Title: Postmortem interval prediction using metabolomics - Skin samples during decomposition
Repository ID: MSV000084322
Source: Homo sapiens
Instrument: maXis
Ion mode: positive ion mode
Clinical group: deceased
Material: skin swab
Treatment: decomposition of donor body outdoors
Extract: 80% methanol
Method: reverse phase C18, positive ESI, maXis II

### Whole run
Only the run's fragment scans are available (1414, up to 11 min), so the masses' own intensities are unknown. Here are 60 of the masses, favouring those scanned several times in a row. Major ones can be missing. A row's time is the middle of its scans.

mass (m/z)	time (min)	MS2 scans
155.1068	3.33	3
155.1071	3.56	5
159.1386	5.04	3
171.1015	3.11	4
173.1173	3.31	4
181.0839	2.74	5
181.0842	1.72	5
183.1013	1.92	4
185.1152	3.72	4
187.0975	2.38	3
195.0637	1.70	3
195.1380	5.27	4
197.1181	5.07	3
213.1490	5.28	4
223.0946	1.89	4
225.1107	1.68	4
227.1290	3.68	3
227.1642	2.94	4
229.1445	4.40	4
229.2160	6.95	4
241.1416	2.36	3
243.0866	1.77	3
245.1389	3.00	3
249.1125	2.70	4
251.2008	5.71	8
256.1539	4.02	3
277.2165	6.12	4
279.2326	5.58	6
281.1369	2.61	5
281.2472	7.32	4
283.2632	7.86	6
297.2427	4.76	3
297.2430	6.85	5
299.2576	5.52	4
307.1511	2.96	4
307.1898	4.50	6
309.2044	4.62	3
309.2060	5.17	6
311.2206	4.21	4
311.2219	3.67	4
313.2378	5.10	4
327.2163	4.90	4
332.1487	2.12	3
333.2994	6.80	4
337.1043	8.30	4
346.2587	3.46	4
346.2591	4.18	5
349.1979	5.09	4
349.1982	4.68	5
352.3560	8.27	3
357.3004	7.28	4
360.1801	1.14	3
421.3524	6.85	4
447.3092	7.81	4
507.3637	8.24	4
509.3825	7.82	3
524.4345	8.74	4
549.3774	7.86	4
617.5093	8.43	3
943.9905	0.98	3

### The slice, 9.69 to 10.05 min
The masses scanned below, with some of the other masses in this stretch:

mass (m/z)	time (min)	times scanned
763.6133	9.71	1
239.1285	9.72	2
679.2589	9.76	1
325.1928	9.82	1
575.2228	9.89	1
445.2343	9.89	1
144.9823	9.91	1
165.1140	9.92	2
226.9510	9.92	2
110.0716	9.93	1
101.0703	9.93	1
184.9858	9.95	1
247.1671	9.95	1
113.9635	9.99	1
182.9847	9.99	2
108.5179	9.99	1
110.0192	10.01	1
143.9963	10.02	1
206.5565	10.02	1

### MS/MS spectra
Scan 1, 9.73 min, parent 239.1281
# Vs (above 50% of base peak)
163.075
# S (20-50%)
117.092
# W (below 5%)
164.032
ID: Best ion formula, uncertain: C13H19O4+. Estimated probability 0.51.
Fragment ions: 117.092 = C6H13O2+; 163.075 = C10H11O2+

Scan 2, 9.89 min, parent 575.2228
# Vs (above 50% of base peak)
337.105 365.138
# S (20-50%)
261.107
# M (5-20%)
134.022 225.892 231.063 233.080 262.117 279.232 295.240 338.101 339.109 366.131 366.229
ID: Likely formula C31H36O9 ([M+Na]+, ion C31H36NaO9+). This scan alone may not settle the call. Estimated probability 0.74.

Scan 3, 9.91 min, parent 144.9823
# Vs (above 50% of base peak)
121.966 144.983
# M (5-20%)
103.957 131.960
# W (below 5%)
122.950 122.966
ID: Best ion formula, uncertain: C5H2N2NaS+. This scan alone may not settle the call. Much of the strong signal is not assigned to this ion.

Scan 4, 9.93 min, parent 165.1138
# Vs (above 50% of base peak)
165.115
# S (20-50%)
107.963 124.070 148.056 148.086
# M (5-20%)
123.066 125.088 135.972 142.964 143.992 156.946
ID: Best ion formula, uncertain: C8H13N4+. This scan alone may not settle the call.

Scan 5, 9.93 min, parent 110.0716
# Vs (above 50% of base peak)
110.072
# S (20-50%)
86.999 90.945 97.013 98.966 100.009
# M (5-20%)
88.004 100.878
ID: Best ion formula, uncertain: C5H8N3+. This scan alone may not settle the call.

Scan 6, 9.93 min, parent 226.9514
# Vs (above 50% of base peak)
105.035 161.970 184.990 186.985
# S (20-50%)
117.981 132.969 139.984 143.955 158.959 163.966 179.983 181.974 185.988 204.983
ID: Reads as salt cluster ion. This scan alone may not settle the call. Estimated probability 0.78.

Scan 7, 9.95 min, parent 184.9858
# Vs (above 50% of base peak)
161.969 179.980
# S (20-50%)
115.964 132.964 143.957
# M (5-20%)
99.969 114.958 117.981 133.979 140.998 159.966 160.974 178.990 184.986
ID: Reads as inorganic or metal-containing ion. This scan alone may not settle the call. Estimated probability 0.78.

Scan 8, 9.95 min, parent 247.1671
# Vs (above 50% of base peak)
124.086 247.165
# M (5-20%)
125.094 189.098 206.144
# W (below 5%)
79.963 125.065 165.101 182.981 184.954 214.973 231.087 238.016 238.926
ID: Composition C12H19N6+; not identified further. This scan alone may not settle the call. Estimated probability 0.97.
Fragment ions: 124.086 = C6H10N3+; 247.165 = C12H19N6+ precursor

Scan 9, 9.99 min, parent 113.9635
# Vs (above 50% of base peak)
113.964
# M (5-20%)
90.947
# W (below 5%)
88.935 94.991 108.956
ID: Probably not a sample metabolite as such: iron adduct ion, FeC2H4NO+. This scan alone may not settle the call. Estimated probability 0.95.

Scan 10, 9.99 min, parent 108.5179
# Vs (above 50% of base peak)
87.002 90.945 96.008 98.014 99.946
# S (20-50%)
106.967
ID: Reads as inorganic or metal-containing ion. This scan alone may not settle the call. Estimated probability 0.78.

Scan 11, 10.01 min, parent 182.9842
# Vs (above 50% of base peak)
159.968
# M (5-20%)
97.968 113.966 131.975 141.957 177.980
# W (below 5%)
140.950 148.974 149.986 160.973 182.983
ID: Reads as inorganic or metal-containing ion. Estimated probability 0.80.

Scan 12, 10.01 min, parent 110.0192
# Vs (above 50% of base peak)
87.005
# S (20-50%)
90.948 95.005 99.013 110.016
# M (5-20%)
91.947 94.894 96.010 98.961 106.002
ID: Reads as inorganic or metal-containing ion. This scan alone may not settle the call. Estimated probability 0.80.

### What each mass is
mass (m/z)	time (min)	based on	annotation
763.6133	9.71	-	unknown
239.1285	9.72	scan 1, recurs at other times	tentatively C13H19O4+ (perhaps background, or a peak's tail)
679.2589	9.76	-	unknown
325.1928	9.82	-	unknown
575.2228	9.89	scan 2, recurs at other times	probably C31H36O9 [M+Na]+ (perhaps background, or a peak's tail)
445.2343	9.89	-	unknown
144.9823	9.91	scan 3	tentatively C5H2N2NaS+ (the spectrum may be mixed)
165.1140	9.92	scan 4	tentatively C8H13N4+
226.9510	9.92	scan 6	probably a salt cluster ion
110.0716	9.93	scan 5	tentatively C5H8N3+
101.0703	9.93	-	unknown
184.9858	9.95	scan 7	probably an inorganic or metal-containing ion
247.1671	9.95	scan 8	probably C12H19N6+
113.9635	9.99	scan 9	probably an iron adduct ion
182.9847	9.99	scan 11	probably an inorganic or metal-containing ion
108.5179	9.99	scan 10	probably an inorganic or metal-containing ion
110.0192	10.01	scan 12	probably an inorganic or metal-containing ion
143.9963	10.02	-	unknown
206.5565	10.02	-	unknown